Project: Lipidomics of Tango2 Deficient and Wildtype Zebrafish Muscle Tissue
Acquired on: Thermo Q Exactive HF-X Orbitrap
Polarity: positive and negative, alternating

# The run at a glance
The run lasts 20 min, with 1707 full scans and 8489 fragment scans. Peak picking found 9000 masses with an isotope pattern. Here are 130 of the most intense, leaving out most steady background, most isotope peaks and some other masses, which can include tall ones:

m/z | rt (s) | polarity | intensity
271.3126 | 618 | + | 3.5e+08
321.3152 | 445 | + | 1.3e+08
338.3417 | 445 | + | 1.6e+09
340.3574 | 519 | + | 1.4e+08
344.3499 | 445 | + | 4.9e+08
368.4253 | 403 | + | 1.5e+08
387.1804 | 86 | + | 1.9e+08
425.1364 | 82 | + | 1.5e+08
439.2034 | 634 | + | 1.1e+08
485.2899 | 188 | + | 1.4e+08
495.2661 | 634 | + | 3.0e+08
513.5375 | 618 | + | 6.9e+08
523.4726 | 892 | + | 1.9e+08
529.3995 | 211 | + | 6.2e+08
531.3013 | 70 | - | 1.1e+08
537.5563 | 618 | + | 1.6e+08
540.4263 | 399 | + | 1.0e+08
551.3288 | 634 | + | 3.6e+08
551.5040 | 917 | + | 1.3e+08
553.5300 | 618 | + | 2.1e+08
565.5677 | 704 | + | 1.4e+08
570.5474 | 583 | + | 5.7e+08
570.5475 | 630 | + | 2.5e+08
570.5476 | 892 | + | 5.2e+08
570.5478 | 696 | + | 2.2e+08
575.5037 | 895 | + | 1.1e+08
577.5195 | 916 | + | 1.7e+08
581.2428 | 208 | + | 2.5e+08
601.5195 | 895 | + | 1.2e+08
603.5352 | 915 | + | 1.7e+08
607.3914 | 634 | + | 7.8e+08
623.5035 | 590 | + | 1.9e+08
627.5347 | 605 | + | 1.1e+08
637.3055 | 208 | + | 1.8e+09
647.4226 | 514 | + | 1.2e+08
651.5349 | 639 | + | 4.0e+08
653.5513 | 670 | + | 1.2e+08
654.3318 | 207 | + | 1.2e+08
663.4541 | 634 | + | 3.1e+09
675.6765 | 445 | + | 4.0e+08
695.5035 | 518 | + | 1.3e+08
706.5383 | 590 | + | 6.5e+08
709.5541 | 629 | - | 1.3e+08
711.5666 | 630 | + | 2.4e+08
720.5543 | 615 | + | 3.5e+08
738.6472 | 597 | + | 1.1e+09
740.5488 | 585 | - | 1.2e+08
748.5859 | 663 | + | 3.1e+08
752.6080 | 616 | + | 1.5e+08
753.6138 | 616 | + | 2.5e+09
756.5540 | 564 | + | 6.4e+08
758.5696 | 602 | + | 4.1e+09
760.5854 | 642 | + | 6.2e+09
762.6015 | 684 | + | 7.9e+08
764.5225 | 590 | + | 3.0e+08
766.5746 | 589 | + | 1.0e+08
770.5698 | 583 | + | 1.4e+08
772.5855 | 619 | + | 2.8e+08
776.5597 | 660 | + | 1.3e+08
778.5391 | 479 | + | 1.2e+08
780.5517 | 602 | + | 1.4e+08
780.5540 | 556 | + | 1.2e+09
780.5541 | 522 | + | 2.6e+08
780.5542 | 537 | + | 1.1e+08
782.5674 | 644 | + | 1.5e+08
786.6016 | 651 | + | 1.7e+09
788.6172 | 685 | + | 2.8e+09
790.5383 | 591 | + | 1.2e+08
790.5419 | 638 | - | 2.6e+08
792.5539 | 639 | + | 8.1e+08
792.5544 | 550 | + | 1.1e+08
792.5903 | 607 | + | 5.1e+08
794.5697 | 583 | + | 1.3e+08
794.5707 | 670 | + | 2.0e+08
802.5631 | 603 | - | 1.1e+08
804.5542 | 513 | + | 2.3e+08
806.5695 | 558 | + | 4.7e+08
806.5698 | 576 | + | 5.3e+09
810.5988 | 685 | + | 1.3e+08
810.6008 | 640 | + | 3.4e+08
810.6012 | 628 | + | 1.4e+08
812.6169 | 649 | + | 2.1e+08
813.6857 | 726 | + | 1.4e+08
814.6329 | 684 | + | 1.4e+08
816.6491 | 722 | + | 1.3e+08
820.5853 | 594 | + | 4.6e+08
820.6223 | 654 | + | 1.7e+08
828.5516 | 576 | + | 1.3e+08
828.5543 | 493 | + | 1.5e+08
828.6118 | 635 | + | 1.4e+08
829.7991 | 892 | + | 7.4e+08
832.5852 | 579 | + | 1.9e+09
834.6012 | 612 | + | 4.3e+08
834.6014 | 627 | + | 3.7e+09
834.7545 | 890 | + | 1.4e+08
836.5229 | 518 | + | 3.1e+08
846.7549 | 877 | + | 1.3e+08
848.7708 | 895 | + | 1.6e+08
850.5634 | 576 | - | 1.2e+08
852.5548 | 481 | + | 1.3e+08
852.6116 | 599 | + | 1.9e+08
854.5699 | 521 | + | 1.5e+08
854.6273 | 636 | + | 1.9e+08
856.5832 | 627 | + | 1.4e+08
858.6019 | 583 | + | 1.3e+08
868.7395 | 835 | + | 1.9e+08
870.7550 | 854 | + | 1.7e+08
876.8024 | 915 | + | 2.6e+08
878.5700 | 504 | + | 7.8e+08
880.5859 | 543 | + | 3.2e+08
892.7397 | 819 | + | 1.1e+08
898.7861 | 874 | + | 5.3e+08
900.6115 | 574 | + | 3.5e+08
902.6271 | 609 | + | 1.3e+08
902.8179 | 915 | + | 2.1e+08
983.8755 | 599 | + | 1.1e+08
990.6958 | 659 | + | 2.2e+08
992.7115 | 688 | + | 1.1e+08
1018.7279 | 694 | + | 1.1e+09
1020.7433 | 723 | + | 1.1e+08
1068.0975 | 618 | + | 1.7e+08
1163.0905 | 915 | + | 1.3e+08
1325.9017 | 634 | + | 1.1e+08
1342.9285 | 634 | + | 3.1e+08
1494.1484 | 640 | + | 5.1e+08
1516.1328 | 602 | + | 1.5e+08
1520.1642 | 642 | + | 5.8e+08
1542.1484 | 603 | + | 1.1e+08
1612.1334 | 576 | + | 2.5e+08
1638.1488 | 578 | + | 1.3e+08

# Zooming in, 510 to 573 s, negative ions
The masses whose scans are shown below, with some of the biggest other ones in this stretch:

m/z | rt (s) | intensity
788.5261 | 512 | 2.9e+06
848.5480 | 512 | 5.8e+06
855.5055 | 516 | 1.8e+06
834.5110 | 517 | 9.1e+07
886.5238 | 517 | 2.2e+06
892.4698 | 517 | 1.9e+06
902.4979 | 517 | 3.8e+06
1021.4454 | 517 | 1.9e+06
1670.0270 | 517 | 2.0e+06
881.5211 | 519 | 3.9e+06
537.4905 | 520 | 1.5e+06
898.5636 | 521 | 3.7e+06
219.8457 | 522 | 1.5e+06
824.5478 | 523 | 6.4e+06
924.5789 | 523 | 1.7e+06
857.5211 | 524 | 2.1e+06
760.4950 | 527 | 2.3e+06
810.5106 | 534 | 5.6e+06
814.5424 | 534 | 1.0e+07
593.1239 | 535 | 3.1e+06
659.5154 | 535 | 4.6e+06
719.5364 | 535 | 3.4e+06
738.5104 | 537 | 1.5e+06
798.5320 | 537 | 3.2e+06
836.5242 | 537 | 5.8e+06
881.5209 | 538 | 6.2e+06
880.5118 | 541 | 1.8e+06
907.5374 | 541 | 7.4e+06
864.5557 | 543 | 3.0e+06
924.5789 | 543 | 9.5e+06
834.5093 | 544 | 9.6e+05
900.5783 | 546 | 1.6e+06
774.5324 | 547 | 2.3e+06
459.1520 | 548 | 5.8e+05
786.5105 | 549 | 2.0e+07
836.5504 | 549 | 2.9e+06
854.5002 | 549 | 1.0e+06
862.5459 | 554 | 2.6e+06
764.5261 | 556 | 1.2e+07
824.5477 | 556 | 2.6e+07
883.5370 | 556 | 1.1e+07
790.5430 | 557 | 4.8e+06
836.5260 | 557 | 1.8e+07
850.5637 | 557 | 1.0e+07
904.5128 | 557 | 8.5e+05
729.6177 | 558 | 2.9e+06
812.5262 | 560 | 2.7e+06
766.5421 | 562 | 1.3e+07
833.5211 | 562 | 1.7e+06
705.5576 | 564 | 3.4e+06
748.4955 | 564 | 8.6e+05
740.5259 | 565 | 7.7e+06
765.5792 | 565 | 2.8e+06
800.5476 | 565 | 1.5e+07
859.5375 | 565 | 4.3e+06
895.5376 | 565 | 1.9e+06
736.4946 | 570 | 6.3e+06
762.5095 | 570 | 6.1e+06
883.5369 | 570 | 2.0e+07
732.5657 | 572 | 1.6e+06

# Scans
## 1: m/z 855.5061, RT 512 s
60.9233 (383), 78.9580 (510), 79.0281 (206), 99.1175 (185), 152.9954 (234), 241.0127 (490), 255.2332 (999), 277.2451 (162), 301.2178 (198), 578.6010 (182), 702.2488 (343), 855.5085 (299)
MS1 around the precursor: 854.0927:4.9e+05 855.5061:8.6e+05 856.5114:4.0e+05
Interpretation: Assigned ions: 255.2332 C16H31O2-, 241.0127 C6H10O8P-. Lipid: PI 16:0_20:5 (C45H77O13P, [M-H]-).

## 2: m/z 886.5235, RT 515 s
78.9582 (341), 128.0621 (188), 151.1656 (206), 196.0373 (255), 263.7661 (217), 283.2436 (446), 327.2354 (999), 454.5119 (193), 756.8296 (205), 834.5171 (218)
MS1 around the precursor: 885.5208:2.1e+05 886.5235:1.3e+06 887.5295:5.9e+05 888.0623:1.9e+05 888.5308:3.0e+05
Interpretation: Likely the lipid PE 42:10;O (C47H74NO9P, [M+CH3COO]-).

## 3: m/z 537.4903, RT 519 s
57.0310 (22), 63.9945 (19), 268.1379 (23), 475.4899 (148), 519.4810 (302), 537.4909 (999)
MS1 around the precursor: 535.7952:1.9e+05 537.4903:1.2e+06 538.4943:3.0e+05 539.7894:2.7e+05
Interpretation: Fragments: 519.4810 C34H63O3-, 475.4899 C33H63O-. Composition C34H65O4-; not identified further. Estimated probability 0.99.
Candidates for C34H66O4 [M-H]-, with the chance of each:
2-ethyl-2,3-dioctylhexadecanedioic acid, CCCCCCCCC(CCCCCCCCCCCCC(=O)O)C(CC)(CCCCCCCC)C(=O)O 12%
4-ethyl-2,2-dioctylhexadecanedioic acid, CCCCCCCCC(CCCCCCCC)(CC(CC)CCCCCCCCCCCC(=O)O)C(=O)O 4%
not listed 84%

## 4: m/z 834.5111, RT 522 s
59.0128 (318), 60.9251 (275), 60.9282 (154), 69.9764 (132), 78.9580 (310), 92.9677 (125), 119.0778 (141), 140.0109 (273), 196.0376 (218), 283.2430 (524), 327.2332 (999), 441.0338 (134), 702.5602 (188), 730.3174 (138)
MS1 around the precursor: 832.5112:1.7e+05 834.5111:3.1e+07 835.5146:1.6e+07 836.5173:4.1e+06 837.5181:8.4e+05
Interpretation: Fragments are those of a phosphatidylethanolamine. Mass fits PE 22:6_22:6, C49H74NO8P, as [M-H]-. Chain lengths come from the fragments; sn-positions and double-bond positions are open.

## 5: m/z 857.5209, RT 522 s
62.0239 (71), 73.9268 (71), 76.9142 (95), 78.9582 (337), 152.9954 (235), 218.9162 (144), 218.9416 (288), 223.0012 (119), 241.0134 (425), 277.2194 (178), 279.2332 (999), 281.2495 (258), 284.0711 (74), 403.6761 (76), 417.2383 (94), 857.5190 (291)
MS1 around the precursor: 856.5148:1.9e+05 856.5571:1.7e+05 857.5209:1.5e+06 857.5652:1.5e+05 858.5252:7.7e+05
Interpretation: The fragments point to phosphatidylinositol: PI 18:2_18:2, C45H79O13P, [M-H]-.

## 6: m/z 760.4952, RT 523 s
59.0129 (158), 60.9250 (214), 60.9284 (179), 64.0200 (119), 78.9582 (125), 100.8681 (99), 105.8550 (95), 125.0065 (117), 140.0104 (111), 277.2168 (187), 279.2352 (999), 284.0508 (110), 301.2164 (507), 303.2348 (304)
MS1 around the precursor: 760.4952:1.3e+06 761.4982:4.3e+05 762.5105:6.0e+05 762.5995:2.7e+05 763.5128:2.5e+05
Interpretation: Composition C43H71NO8P-; not identified further. This scan alone may not settle the call.

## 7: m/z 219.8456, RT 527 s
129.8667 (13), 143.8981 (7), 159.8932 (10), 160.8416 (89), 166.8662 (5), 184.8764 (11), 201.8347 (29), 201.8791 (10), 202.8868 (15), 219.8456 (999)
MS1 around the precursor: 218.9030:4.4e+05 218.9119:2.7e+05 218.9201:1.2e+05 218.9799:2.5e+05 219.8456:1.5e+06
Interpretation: Reads as inorganic or metal-containing ion. Estimated probability 0.80.

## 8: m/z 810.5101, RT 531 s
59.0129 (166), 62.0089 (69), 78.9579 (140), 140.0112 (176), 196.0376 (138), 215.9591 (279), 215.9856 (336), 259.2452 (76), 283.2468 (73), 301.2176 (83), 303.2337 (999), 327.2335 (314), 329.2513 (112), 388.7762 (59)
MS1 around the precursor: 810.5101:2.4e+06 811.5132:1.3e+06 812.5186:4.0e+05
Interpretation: Fragment formulas: 329.2513 C22H33O2-, 327.2335 C22H31O2-, 303.2337 C20H31O2-, 301.2176 C20H29O2-, 259.2452 C19H31-. phosphatidylethanolamine; PE 20:4_22:6; C47H74NO8P; [M-H]-. Double-bond positions are not determined.

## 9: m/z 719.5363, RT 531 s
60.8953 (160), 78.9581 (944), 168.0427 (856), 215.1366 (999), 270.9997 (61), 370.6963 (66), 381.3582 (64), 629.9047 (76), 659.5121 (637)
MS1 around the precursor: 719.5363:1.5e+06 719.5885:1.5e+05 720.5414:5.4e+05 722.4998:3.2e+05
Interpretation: SM 32:1;O2, C37H75N2O6P, [M+HCOO]-; sphingomyelin by its class-specific fragments. Only the total of carbons and double bonds is known.

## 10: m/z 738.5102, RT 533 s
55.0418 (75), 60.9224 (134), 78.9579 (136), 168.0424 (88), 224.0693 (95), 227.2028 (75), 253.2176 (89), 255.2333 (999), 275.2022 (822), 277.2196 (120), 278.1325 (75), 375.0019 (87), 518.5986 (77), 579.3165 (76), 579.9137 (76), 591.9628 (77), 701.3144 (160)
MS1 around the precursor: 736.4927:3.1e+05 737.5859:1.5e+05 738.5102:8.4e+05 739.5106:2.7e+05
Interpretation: Peaks explained: 277.2196 C18H29O2-, 275.2022 C18H27O2-, 255.2333 C16H31O2-. Ion C41H73NO8P-, likely [M-H]- of C41H74NO8P; structure open. Estimated probability 0.94.
Candidates for C41H74NO8P [M-H]-, with the chance of each:
CCC=CCC=CCC=CCC=CCCCCC(=O)OC(COC(=O)CCCCCCCCCCCCCCC)COP(=O)(O)OCCN(C)C 20%
CCC=CCC=CCC=CCC=CCCCCC(=O)OCC(COP(=O)(O)OCCN(C)C)OC(=O)CCCCCCCCCCCCCCC 19%
not listed 61%

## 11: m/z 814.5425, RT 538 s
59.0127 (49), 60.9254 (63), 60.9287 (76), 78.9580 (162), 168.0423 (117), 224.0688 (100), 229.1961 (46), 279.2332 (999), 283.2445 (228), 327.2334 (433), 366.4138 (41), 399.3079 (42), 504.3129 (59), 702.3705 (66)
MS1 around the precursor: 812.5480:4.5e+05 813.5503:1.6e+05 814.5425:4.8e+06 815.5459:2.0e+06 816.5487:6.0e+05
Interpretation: Fragment formulas: 327.2334 C22H31O2-, 279.2332 C18H31O2-. Ion C47H77NO8P-, likely [M-H]- of C47H78NO8P; structure open. Estimated probability 0.97. Class: Glycerophospholipids.

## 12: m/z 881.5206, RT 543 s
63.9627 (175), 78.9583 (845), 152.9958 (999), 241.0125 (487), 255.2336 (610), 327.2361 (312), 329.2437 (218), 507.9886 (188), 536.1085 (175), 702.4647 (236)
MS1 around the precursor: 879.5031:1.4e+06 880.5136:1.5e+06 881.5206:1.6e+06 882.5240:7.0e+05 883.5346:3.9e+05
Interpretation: Assigned product ions: 255.2336 C16H31O2-, 152.9958 C3H6O5P-. Level 3: PI 16:0_22:6 | C47H79O13P | [M-H]-. Chain lengths come from the fragments; sn-positions and double-bond positions are open.

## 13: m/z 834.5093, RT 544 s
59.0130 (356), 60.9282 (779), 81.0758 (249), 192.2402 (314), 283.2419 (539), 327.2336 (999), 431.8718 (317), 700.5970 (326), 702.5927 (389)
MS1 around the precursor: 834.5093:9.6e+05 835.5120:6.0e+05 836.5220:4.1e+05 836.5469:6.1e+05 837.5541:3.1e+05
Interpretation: A weak lead: PE 44:12, C49H74NO8P, [M-H]-. Some main peaks are unassigned, so the spectrum may be mixed.

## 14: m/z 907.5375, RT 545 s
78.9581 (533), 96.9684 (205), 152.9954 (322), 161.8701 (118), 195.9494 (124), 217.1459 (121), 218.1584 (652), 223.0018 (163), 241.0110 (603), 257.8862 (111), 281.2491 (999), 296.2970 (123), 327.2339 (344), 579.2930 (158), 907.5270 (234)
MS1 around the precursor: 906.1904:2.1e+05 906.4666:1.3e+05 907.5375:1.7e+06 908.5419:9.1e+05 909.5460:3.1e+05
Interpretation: Composition C49H80O13P-; not identified further. This scan alone may not settle the call.

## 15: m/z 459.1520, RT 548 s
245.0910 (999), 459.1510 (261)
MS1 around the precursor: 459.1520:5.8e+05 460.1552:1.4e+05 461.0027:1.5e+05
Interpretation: Formula candidates: C21H23N4O8- 0.11.

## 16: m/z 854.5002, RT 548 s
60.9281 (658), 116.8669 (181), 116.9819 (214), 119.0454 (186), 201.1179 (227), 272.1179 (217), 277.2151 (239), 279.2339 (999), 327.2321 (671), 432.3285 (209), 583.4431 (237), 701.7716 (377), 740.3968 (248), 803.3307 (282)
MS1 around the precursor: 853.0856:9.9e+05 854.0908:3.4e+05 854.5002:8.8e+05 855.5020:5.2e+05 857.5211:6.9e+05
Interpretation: Likely the lipid PE 40:8 (C45H74NO8P, [M-H+HCOONa]-). This ion alone may not settle the call. Estimated probability 0.87.

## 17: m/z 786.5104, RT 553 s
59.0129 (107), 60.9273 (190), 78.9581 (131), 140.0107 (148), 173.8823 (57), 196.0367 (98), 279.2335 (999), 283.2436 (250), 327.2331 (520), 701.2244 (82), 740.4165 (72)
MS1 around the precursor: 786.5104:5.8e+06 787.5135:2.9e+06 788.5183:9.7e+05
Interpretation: Comes out with scan 16, and the two masses fit one molecule, C45H74NO8P, as [M-H+HCOONa]- there and [M-H]- here. Without that clue: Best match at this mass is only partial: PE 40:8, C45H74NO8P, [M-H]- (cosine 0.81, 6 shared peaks).

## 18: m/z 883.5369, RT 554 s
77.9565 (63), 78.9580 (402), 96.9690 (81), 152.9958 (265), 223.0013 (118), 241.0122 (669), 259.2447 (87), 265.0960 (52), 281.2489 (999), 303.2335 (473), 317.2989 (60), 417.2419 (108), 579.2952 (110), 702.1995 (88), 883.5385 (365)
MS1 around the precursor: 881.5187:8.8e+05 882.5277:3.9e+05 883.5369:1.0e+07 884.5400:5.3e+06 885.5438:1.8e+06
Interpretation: Fragment formulas: 281.2489 C18H33O2-, 241.0122 C6H10O8P-. Lipid: PI 18:1_20:4 (C47H81O13P, [M-H]-). Double-bond positions are not determined.

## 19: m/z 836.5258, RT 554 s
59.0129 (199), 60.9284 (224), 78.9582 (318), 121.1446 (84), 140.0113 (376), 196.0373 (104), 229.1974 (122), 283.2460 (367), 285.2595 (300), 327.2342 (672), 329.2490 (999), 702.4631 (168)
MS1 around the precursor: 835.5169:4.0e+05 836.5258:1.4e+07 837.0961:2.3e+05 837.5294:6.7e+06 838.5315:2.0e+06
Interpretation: Level 3: PE 22:5_22:6 | C49H76NO8P | [M-H]-. Double-bond positions are not determined.

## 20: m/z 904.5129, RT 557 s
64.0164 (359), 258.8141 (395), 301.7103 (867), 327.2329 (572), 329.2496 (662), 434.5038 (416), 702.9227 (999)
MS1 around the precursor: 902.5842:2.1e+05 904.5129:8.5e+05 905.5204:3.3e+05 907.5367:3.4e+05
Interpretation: Appears at about the same time as scan 19, and the two masses fit one molecule, C49H76NO8P, as [M-H]- there and [M-H+HCOONa]- here. The ion is then C50H76NNaO10P-.

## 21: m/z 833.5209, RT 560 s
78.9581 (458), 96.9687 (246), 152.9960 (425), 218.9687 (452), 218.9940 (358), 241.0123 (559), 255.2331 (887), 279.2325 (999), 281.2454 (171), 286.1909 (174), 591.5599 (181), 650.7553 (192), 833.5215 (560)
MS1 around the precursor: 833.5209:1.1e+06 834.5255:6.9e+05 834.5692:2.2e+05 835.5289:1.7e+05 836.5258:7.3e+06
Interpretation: Fragments: 255.2331 C16H31O2-, 241.0123 C6H10O8P-, 152.9960 C3H6O5P-. [M-H]- of PI 16:0_18:2, C43H79O13P (rule-based lipid annotation). Double-bond positions are not determined.

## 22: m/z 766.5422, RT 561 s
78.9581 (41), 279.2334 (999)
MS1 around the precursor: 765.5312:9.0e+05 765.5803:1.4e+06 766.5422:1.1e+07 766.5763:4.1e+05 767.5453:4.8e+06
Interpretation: Ion C43H77NO8P-, likely [M-H]- of C43H78NO8P; structure open. Estimated probability 0.99.
Candidates, with the chance of each:
CCCCCC=CCC=CCCCCCCCC(=O)OCC(COP(=O)(O)OCCN(C)C)OC(=O)CCCCCCCC=CCC=CCCCCC as [M-H]- 20%
CCCCCC=CCC=CCCCCCCCC(=O)OCC(OC(=O)CCCCCCCC=CCC=CCCCCC)OP(=O)(O)OCC[N+](C)(C)C as [M-H]- 4%
not listed 76%

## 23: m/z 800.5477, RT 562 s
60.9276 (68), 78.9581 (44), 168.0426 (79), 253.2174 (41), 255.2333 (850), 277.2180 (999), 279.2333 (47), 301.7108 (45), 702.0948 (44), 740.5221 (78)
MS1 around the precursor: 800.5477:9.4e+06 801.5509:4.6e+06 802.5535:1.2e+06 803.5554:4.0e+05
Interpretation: Fragments: 279.2333 C18H31O2-, 277.2180 C18H29O2-, 255.2333 C16H31O2-, 253.2174 C16H29O2-. [M+HCOO]- of PC 16:0_18:3, C42H78NO8P (rule-based lipid annotation). Chain lengths come from the fragments; sn-positions and double-bond positions are open.

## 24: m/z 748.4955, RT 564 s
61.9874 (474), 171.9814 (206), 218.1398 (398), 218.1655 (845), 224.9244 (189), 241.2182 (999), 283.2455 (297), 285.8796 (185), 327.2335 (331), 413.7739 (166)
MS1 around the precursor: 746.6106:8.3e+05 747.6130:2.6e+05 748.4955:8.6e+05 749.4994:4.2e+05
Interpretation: Composition C42H71NO8P-; not identified further. This scan alone may not settle the call. Estimated probability 0.95.

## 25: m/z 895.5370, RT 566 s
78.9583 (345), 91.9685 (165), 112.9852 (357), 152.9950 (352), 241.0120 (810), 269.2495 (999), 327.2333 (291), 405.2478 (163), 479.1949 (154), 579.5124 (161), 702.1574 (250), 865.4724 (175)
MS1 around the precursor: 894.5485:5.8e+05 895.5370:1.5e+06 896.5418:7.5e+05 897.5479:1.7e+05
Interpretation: Peaks explained: 269.2495 C17H33O2-, 241.0120 C6H10O8P-. Fragments are those of a phosphatidylinositol. Mass fits PI 17:0_22:6, C48H81O13P, as [M-H]-.

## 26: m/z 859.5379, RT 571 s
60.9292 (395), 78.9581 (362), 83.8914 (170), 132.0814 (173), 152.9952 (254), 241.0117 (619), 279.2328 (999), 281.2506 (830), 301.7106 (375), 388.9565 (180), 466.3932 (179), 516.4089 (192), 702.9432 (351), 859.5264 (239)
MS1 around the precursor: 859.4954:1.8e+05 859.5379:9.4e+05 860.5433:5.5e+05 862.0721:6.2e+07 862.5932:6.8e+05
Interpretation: The fragments point to phosphatidylinositol: PI 18:1_18:2, C45H81O13P, [M-H]-. Chain lengths come from the fragments; sn-positions and double-bond positions are open.

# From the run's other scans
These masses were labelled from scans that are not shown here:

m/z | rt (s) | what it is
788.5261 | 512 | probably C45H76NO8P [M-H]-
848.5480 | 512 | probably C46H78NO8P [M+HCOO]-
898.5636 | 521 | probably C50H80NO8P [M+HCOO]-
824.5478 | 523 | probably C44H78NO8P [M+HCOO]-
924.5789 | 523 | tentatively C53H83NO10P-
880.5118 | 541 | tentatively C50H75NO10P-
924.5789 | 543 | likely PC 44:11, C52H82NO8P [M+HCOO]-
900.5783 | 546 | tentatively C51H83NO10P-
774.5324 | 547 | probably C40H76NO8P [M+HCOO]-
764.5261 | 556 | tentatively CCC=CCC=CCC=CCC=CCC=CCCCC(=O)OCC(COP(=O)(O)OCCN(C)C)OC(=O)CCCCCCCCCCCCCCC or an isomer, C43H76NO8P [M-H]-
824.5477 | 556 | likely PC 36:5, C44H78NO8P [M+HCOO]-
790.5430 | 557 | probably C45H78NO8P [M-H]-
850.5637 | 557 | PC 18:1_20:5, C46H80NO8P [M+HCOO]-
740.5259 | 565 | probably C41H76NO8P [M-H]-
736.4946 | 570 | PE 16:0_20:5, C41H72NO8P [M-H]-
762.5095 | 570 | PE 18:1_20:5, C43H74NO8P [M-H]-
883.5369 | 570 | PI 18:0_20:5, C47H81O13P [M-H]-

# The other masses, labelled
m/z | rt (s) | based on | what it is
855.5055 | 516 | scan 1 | PI 16:0_20:5, C45H77O13P [M-H]-
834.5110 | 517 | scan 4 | PE 22:6_22:6, C49H74NO8P [M-H]-
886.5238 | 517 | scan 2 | likely PE 42:10;O, C47H74NO9P [M+CH3COO]-
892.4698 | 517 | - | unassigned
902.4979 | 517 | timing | probably [M-H+HCOONa]- of the molecule that gives 834.5110 (PE 22:6_22:6)
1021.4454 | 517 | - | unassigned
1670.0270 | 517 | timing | probably [2M-H]- of the molecule that gives 834.5110 (PE 22:6_22:6)
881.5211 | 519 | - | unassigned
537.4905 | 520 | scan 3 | C34H65O4-
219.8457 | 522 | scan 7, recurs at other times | probably an inorganic or metal-containing ion (perhaps background, or a peak's tail)
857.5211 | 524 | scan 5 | PI 18:2_18:2, C45H79O13P [M-H]-
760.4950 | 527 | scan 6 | probably C43H71NO8P-
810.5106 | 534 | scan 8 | PE 20:4_22:6, C47H74NO8P [M-H]-
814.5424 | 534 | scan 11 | probably C47H78NO8P [M-H]-
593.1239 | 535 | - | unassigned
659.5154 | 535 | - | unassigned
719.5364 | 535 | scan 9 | SM 32:1;O2, C37H75N2O6P [M+HCOO]-
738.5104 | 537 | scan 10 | probably C41H74NO8P [M-H]-
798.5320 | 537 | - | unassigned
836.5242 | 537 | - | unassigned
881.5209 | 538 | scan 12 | PI 16:0_22:6, C47H79O13P [M-H]-
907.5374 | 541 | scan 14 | probably C49H80O13P-
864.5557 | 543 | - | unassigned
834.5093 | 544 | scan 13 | tentatively PE 44:12, C49H74NO8P [M-H]- (the spectrum may be mixed)
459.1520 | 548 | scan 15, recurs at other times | unassigned (perhaps background, or a peak's tail)
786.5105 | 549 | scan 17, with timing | probably [M-H]- of the molecule that gives 854.5002 (likely PE 40:8)
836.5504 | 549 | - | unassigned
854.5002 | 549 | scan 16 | likely PE 40:8, C45H74NO8P [M-H+HCOONa]-
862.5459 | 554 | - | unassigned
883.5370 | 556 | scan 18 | PI 18:1_20:4, C47H81O13P [M-H]-
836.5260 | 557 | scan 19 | PE 22:5_22:6, C49H76NO8P [M-H]-
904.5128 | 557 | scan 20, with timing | probably [M-H+HCOONa]- of the molecule that gives 836.5260 (PE 22:5_22:6)
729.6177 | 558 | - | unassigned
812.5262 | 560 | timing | probably [M+Na-2H]- of the molecule that gives 790.5430 (C45H78NO8P)
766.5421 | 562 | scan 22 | probably C43H78NO8P [M-H]-
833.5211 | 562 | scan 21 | PI 16:0_18:2, C43H79O13P [M-H]-
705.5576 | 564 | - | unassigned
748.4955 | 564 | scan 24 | probably C42H71NO8P-
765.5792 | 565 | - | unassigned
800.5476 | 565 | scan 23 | PC 16:0_18:3, C42H78NO8P [M+HCOO]-
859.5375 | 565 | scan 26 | PI 18:1_18:2, C45H81O13P [M-H]-
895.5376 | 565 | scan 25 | PI 17:0_22:6, C48H81O13P [M-H]-
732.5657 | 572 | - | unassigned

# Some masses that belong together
- At 517 s, 3 masses probably come from one molecule, PE 22:6_22:6 (C49H74NO8P): 834.5110 [M-H]-, 902.4979 [M-H+HCOONa]- and 1670.0270 [2M-H]-.
- At 549 s, 2 masses probably come from one molecule, likely PE 40:8 (C45H74NO8P): 854.5002 [M-H+HCOONa]- and 786.5105 [M-H]-.
- At 557 s, 2 masses probably come from one molecule, PE 22:5_22:6 (C49H76NO8P): 836.5260 [M-H]- and 904.5128 [M-H+HCOONa]-.
- At 557 s, 2 masses probably come from one molecule, C45H78NO8P: 790.5430 [M-H]- and 812.5262 [M+Na-2H]-.